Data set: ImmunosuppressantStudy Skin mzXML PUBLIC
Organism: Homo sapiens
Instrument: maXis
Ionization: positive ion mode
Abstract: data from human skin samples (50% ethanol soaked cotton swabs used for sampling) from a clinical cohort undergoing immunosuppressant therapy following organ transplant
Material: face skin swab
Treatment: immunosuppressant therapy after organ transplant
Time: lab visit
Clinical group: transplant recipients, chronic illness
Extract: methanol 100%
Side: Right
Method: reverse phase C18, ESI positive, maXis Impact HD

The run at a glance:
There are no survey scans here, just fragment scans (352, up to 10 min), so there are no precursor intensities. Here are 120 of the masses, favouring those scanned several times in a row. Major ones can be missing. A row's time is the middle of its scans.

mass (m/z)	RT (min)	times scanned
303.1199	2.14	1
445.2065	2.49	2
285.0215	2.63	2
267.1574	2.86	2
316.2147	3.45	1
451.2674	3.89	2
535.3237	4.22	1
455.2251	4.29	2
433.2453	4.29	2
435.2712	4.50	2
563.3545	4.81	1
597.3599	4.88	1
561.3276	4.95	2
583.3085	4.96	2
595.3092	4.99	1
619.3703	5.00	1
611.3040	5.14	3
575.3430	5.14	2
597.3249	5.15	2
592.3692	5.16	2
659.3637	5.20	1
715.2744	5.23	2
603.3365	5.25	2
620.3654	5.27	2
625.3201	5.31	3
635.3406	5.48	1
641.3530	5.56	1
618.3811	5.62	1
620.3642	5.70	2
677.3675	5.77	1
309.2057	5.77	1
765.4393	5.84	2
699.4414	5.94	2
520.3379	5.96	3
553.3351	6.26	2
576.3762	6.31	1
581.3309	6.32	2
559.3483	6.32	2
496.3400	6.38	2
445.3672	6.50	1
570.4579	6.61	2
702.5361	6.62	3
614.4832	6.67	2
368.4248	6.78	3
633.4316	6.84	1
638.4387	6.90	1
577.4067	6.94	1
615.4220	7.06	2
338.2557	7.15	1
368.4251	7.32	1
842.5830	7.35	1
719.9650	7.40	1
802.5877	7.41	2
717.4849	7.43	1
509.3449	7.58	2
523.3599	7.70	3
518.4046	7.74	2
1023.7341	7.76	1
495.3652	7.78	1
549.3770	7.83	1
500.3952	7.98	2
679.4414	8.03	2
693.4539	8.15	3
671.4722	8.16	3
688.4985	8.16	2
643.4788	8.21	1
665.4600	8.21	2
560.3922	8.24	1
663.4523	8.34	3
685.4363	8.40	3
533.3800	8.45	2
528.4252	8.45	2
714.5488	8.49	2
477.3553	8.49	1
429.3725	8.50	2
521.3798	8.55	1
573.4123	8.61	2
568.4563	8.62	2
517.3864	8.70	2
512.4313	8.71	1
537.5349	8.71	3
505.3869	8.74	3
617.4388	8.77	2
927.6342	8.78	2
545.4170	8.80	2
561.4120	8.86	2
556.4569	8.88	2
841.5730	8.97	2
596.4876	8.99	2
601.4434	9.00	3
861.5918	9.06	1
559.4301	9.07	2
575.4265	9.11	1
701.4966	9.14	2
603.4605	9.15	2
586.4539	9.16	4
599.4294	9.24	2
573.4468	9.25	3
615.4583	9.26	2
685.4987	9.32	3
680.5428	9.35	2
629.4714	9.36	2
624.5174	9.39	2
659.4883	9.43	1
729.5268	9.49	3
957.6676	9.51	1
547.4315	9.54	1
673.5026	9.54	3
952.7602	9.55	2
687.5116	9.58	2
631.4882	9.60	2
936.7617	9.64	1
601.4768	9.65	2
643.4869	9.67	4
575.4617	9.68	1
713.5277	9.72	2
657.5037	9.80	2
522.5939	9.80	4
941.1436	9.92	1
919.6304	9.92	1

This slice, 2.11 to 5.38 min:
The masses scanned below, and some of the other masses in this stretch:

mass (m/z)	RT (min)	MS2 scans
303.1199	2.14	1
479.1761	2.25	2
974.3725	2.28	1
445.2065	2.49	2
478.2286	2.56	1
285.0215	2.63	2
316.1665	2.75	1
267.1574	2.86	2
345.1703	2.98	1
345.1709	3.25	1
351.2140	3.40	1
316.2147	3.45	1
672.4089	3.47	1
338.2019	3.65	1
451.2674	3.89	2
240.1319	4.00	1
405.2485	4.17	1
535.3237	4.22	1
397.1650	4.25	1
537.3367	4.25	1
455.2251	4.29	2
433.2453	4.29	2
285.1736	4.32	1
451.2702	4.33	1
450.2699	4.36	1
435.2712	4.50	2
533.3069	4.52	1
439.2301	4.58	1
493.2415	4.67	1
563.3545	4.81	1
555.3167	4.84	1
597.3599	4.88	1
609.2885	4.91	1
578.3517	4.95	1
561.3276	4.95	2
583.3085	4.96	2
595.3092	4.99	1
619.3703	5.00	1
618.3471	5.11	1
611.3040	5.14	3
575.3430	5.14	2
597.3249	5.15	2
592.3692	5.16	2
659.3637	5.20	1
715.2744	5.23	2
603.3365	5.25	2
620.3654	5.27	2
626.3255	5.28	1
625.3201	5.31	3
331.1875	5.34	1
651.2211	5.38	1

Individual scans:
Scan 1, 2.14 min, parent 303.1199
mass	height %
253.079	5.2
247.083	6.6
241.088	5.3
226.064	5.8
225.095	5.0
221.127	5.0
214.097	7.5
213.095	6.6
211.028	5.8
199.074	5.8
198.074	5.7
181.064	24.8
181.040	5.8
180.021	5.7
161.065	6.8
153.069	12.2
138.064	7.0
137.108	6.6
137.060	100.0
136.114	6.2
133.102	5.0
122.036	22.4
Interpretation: Likely formula C15H20O5 ([M+Na]+, ion C15H20NaO5+).
Annotated peaks: 122.036: C7H6O2+•; 133.102: C10H13+ (loss of C5H7NaO5); 137.060: C8H9O2+ (loss of C7H11NaO3); 153.069: C12H9+; 181.064: C13H9O+

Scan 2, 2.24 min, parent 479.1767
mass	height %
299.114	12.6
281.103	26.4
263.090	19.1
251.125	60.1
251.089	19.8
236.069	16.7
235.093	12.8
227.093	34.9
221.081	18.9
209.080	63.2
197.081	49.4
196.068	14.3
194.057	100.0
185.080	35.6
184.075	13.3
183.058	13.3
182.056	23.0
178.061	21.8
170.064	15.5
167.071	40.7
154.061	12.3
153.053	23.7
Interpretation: [M+H]+ of C20H30O13; probably Kelampayoside A, COc1cc(OC2OC(COC3OCC(O)(CO)C3O)C(O)C(O)C2O)cc(OC)c1OC or a near isomer.
Structure candidates for C20H30O13 [M+H]+, most likely first: Kelampayoside A, COc1cc(OC2OC(COC3OCC(O)(CO)C3O)C(O)C(O)C2O)cc(OC)c1OC, p=29%; COc1cc(OC2OC(COC3OCC(O)C(O)C3O)C(O)C(O)C2O)cc(OC)c1OC, p=10%; something else, p=61%
Annotated peaks: 167.071: C9H11O3+; 185.080: C9H13O4+; 194.057: C10H10O4+•; 197.081: C10H13O4+; 209.080: C11H13O4+; 221.081: C12H13O4+; 227.093: C11H15O5+; 236.069: C12H12O5+•; 263.090: C14H15O5+; 281.103: C14H17O6+ (loss of C6H14O7); 299.114: C14H19O7+ (loss of C6H12O6)

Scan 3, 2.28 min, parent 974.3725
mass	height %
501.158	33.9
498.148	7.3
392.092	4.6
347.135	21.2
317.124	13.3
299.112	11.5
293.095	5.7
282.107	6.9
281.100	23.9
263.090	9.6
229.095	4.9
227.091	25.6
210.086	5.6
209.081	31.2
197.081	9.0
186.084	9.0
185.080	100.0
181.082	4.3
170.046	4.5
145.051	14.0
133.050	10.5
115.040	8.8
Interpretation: Ion formula probably C40H64NO26+.
Annotated peaks: 133.050: C5H9O4+; 185.080: C9H13O4+; 197.081: C10H13O4+; 209.081: C11H13O4+; 227.091: C11H15O5+; 263.090: C14H15O5+; 293.095: C22H13O+; 299.112: C14H19O7+; 317.124: C14H21O8+; 347.135: C15H23O9+; 392.092: C25H14NO4+; 501.158: C22H29O13+

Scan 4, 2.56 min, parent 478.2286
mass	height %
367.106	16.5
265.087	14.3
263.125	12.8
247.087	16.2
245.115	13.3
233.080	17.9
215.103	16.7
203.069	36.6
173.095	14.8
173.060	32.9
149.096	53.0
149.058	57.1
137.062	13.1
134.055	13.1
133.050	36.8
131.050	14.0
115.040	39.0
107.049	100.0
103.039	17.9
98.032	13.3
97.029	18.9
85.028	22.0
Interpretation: [M+NH4]+ of C21H32O11; a weak lead is CC(CCc1ccc(O)cc1)OC1OC(COC2OCC(O)(CO)C2O)C(O)C(O)C1O or something close to it.
Annotated peaks: 85.028: C4H5O2+; 97.029: C5H5O2+; 103.039: C4H7O3+; 107.049: C7H7O+; 115.040: C5H7O3+; 131.050: C9H7O+; 133.050: C5H9O4+; 149.096: C10H13O+; 173.060: C11H9O2+; 203.069: C12H11O3+; 233.080: C13H13O4+

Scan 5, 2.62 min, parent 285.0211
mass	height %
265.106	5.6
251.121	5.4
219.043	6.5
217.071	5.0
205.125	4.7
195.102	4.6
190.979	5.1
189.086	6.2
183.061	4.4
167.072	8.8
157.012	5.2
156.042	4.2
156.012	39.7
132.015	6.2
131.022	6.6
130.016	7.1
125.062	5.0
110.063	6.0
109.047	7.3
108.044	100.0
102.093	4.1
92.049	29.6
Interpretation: Likely Sulfachloropyridazine, Nc1ccc(S(=O)(=O)Nc2ccc(Cl)nn2)cc1 (C10H9ClN4O2S, [M+H]+). Likely class: Benzene and substituted derivatives.
Structure candidates for C10H9ClN4O2S [M+H]+, most likely first: Sulfachloropyridazine, Nc1ccc(S(=O)(=O)Nc2ccc(Cl)nn2)cc1, p=83%; Sulfaclozine, Nc1ccc(S(=O)(=O)Nc2cncc(Cl)n2)cc1, p=5%; something else, p=12%
Annotated peaks: 92.049: C6H6N+ from *c1ccc(N)cc1; 108.044: C6H6NO+ (loss of C4H4ClN3OS); 130.016: C4H5ClN3+ from *Nc1ccc(Cl)nn1; 156.012: C6H6NO2S+ from *S(=O)(=O)c1ccc(N)cc1; 190.979: C4H4ClN4OS+ (loss of C6H6O); 217.071: C10H9N4O2+ (loss of HClS); 219.043: C10H8ClN4+ (loss of H2O2S)

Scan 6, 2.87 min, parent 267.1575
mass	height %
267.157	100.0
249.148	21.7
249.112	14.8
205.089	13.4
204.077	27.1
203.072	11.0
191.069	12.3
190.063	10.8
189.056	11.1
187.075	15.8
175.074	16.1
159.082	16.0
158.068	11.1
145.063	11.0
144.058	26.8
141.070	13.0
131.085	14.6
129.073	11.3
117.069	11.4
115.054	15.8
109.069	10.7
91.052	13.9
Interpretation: Neutral losses: H2O to 249.148. By mass alone: 131.085 C10H11+, 117.069 C9H9+. No formula scored well. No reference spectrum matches.

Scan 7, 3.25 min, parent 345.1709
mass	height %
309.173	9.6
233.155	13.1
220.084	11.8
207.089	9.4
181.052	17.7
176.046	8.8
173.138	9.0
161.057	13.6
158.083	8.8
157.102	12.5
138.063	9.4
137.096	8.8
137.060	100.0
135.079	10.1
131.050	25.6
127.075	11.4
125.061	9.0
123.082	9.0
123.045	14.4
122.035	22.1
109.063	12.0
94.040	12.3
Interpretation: Likely formula C20H24O5 ([M+H]+, ion C20H25O5+).
Annotated peaks: 127.075: C7H11O2+; 131.050: C9H7O+; 135.079: C9H11O+; 137.060: C8H9O2+; 137.096: C9H13O+; 157.102: C12H13+ (loss of C8H12O5); 233.155: C15H21O2+ (loss of C5H4O3)

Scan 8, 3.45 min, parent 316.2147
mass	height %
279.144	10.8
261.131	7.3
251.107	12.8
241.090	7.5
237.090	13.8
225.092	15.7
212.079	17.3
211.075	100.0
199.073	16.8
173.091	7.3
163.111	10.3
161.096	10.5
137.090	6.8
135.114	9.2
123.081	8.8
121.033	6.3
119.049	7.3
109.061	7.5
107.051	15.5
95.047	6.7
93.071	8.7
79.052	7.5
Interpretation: By mass alone: 123.081 C8H11O+, 93.071 C7H9+. No formula scored well. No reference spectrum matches.

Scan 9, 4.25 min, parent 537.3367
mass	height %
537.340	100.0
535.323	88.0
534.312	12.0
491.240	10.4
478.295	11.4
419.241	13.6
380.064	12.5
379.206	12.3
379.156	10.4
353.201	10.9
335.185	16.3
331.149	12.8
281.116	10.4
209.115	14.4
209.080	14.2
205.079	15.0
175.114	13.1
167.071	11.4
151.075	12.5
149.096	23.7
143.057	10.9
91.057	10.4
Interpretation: Ranked ion formulas (unconfirmed): C29H49N2O5S+ 0.26. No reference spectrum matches.

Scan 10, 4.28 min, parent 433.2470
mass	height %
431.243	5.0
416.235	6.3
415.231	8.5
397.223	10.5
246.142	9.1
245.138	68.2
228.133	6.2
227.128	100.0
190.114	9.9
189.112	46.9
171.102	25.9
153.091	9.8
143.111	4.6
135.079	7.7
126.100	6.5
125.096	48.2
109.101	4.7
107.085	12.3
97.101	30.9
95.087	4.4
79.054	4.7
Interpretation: Reads as magnesium adduct ion (MgC18H39N3O5S+).

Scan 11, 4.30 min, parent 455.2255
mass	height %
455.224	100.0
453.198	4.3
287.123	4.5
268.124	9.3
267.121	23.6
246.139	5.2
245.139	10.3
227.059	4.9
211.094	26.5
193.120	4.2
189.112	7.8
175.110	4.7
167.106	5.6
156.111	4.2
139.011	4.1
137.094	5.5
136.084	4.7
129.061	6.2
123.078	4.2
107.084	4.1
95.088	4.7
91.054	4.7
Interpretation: Ion formula probably C21H36NaO9+. This scan alone may not settle the call.
Annotated peaks: 91.054: C7H7+; 123.078: C6H12NaO+; 137.094: C7H14NaO+; 167.106: C10H15O2+; 175.110: C10H16NaO+; 189.112: C9H17O4+; 193.120: C10H18NaO2+; 211.094: C9H16NaO4+; 245.139: C12H21O5+; 267.121: C12H20NaO5+ (loss of C9H16O4); 455.224: C21H36NaO9+ precursor

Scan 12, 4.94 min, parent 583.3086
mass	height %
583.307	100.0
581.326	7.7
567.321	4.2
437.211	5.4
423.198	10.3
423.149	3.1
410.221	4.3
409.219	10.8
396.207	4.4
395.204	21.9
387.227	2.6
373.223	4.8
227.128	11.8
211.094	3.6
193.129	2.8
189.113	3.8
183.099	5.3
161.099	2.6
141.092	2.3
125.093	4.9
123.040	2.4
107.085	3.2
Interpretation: Ion formula probably C28H48NaO11+.
Annotated peaks: 107.085: C8H11+; 125.093: C6H14NaO+; 141.092: C8H13O2+; 183.099: C8H16NaO3+; 189.113: C9H17O4+; 211.094: C9H16NaO4+; 227.128: C12H19O4+; 373.223: C19H33O7+; 395.204: C19H32NaO7+ (loss of C9H16O4); 409.219: C20H34NaO7+ (loss of C8H14O4); 423.198: C20H32NaO8+ (loss of C8H16O3); 583.307: C28H48NaO11+ precursor

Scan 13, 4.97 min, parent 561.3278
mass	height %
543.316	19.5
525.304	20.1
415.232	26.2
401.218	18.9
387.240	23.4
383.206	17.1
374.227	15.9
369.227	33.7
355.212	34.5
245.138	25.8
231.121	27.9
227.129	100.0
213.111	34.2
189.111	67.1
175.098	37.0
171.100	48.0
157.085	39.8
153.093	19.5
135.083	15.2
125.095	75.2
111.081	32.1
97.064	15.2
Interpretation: Ion formula probably C28H49O11+.
Annotated peaks: 97.064: C6H9O+; 111.081: C7H11O+; 157.085: C8H13O3+; 189.111: C9H17O4+; 213.111: C11H17O4+; 227.129: C12H19O4+; 231.121: C11H19O5+; 245.138: C12H21O5+; 355.212: C19H31O6+; 369.227: C20H33O6+ (loss of C8H16O5); 383.206: C20H31O7+ (loss of C8H18O4); 387.240: C20H35O7+ (loss of C8H14O4); 401.218: C20H33O8+ (loss of C8H16O3); 415.232: C21H35O8+ (loss of C7H14O3); 525.304: C28H45O9+ (loss of 2 H2O); 543.316: C28H47O10+ (loss of H2O)

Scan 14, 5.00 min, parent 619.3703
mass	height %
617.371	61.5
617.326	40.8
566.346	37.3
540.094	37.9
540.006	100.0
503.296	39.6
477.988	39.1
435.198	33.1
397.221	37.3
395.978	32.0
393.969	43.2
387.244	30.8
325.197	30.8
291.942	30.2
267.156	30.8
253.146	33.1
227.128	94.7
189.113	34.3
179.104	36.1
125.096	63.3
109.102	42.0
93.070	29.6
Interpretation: By mass alone: 93.070 C7H9+. No formula scored well. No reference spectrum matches.

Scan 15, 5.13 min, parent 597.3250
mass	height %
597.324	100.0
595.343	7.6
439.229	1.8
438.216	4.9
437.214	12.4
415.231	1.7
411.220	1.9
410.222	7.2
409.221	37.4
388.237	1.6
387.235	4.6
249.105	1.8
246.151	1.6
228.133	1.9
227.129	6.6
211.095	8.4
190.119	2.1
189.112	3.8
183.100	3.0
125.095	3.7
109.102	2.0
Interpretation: Ion formula probably C29H50NaO11+.
Annotated peaks: 109.102: C8H13+; 125.095: C8H13O+; 183.100: C8H16NaO3+; 189.112: C9H17O4+; 211.095: C9H16NaO4+; 227.129: C12H19O4+; 387.235: C18H36NaO7+; 437.214: C21H34NaO8+ (loss of C8H16O3); 439.229: C21H36NaO8+ (loss of C8H14O3); 597.324: C29H50NaO11+ precursor

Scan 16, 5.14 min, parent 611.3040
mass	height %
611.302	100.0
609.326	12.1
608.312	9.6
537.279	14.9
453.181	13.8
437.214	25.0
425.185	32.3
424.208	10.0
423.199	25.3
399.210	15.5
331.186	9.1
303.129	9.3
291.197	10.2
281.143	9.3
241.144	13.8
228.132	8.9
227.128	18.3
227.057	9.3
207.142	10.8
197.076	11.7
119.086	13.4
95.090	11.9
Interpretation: The ion is C29H48NaO12+. This scan alone may not settle the call.

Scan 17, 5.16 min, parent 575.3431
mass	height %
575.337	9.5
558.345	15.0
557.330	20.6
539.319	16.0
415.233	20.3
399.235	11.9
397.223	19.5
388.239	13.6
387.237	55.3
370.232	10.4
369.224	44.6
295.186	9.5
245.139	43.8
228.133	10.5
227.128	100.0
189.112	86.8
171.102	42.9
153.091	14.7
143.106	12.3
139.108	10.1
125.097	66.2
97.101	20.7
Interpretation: Ion formula probably C29H51O11+.
Annotated peaks: 97.101: C7H13+; 125.097: C8H13O+; 143.106: C8H15O2+; 153.091: C9H13O2+; 171.102: C9H15O3+; 189.112: C9H17O4+; 227.128: C12H19O4+; 245.139: C12H21O5+; 387.237: C20H35O7+ (loss of C9H16O4); 397.223: C21H33O7+ (loss of C8H18O4); 415.233: C21H35O8+ (loss of C8H16O3); 539.319: C29H47O9+ (loss of 2 H2O); 557.330: C29H49O10+ (loss of H2O); 575.337: C29H51O11+ precursor

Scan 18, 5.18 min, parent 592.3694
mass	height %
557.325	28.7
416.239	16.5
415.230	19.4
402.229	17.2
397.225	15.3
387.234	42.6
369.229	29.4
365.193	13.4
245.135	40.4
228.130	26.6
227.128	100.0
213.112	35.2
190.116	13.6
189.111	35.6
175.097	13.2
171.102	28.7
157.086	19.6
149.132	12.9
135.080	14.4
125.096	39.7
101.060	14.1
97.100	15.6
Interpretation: The ion is C29H54NO11+. This scan alone may not settle the call.

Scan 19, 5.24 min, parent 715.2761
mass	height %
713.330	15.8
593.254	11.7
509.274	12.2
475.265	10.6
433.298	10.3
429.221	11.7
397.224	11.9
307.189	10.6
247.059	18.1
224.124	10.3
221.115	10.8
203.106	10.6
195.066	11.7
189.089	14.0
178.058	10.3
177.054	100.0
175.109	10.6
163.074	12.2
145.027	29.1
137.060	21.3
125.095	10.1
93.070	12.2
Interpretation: Likely formula C40H42O12 ([M+H]+, ion C40H43O12+).
Structure candidates for C40H42O12 [M+H]+, most likely first: COc1cc(C=CC(=O)OCC(Cc2ccc(O)c(OC)c2)C(COC(=O)C=Cc2ccc(O)c(OC)c2)Cc2ccc(O)c(OC)c2)ccc1O, p=39%; COc1ccc(C=CC(=O)OCC(Cc2ccc(O)c(OC)c2)C(COC(=O)C=Cc2ccc(O)c(OC)c2)Cc2ccc(O)c(OC)c2)cc1O, p=10%; COc1cc(C=CC(=O)Oc2ccc(CC(CO)C(CO)Cc3ccc(OC(=O)C=Cc4ccc(O)c(OC)c4)c(OC)c3)cc2OC)ccc1O, p=3%; something else, p=48%
Annotated peaks: 93.070: C7H9+; 125.095: C8H13O+; 137.060: C8H9O2+; 145.027: C9H5O2+; 177.054: C10H9O3+; 195.066: C10H11O4+; 203.106: C13H15O2+; 247.059: C13H11O5+; 307.189: C18H27O4+; 397.224: C21H33O7+; 429.221: C32H29O+; 475.265: C34H35O2+; 593.254: C37H37O7+ (loss of C3H6O5)

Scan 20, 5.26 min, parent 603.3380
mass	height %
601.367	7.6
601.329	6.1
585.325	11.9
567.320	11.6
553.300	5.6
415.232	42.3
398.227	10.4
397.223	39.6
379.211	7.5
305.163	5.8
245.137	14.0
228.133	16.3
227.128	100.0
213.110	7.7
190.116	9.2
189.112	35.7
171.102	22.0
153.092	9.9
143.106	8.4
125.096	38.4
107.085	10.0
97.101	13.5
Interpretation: Ion formula probably C30H51O12+.
Annotated peaks: 97.101: C7H13+; 107.085: C8H11+; 125.096: C8H13O+; 143.106: C8H15O2+; 171.102: C9H15O3+; 189.112: C9H17O4+; 227.128: C12H19O4+; 245.137: C12H21O5+; 379.211: C21H31O6+; 397.223: C21H33O7+; 415.232: C21H35O8+ (loss of C9H16O4); 553.300: C29H45O10+; 567.320: C30H47O10+ (loss of 2 H2O); 585.325: C30H49O11+ (loss of H2O)

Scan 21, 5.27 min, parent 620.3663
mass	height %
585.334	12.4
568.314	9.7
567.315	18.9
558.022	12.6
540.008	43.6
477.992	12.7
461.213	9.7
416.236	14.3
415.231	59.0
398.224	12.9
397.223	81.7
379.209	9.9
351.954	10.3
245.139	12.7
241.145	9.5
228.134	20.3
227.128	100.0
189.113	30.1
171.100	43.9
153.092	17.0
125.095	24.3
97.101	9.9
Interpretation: Ion formula probably C30H54NO12+.
Annotated peaks: 97.101: C7H13+; 153.092: C9H13O2+; 189.113: C9H17O4+; 227.128: C12H19O4+; 241.145: C13H21O4+; 245.139: C12H21O5+; 397.223: C21H33O7+; 415.231: C21H35O8+; 567.315: C30H47O10+ (loss of 2 H2O + NH3); 568.314: C29H46NO10+

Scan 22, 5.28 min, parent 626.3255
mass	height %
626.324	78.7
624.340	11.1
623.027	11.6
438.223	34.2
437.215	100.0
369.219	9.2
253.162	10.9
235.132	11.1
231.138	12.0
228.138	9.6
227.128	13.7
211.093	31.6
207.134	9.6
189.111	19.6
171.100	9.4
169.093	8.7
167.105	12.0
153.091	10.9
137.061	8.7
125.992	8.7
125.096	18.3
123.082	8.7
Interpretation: Ion formula probably C30H50NaO12+.

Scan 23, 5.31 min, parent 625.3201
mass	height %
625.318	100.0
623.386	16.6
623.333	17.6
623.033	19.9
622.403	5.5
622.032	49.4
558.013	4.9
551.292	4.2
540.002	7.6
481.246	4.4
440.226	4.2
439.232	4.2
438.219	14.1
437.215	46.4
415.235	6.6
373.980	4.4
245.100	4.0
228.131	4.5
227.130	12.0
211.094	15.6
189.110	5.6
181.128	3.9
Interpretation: The ion is C30H50NaO12+.

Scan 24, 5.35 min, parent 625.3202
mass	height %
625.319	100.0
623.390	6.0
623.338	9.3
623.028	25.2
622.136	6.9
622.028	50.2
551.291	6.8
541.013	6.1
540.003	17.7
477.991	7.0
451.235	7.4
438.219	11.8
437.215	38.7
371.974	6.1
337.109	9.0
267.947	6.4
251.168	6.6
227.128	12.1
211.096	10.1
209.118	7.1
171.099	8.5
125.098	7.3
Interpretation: Ion formula probably C30H50NaO12+. This scan alone may not settle the call.

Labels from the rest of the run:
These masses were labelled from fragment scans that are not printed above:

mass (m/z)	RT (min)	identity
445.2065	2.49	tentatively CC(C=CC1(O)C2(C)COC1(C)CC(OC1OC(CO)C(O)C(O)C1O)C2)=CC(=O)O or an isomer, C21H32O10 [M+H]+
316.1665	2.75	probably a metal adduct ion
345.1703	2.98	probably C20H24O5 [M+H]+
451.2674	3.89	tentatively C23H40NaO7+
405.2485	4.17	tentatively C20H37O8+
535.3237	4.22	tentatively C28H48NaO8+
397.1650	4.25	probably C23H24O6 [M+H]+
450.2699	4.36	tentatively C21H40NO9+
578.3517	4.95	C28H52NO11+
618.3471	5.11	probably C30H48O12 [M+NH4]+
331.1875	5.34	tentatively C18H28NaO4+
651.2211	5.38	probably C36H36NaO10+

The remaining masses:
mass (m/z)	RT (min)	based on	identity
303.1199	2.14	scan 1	probably C15H20O5 [M+Na]+
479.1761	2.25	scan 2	likely Kelampayoside A or an isomer, C20H30O13 [M+H]+
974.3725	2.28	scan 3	tentatively C40H64NO26+
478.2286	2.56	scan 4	tentatively CC(CCc1ccc(O)cc1)OC1OC(COC2OCC(O)(CO)C2O)C(O)C(O)C1O or an isomer, C21H32O11 [M+NH4]+
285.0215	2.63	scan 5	likely Sulfachloropyridazine, C10H9ClN4O2S [M+H]+, often an added standard
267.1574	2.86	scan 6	unknown
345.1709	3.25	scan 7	probably C20H24O5 [M+H]+
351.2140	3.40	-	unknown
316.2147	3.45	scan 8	unknown
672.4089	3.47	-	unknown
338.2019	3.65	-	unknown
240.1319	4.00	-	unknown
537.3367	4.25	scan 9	unknown
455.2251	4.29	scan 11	tentatively C21H36NaO9+
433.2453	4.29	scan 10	probably a magnesium adduct ion
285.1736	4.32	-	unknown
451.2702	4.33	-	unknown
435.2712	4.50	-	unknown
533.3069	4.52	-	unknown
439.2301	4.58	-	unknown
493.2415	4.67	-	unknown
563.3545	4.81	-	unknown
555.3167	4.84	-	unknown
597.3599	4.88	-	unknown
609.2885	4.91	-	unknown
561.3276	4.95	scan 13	tentatively C28H49O11+
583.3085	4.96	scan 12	tentatively C28H48NaO11+
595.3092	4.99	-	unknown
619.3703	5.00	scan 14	unknown
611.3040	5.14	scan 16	probably C29H48NaO12+
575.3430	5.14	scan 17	tentatively C29H51O11+
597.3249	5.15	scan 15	tentatively C29H50NaO11+
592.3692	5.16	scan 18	probably C29H54NO11+
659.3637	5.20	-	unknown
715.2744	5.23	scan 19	probably C40H42O12 [M+H]+
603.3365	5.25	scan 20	tentatively C30H51O12+
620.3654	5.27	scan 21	tentatively C30H54NO12+
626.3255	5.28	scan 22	perhaps an isotope peak of C30H50NaO12+
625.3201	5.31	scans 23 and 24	probably C30H50NaO12+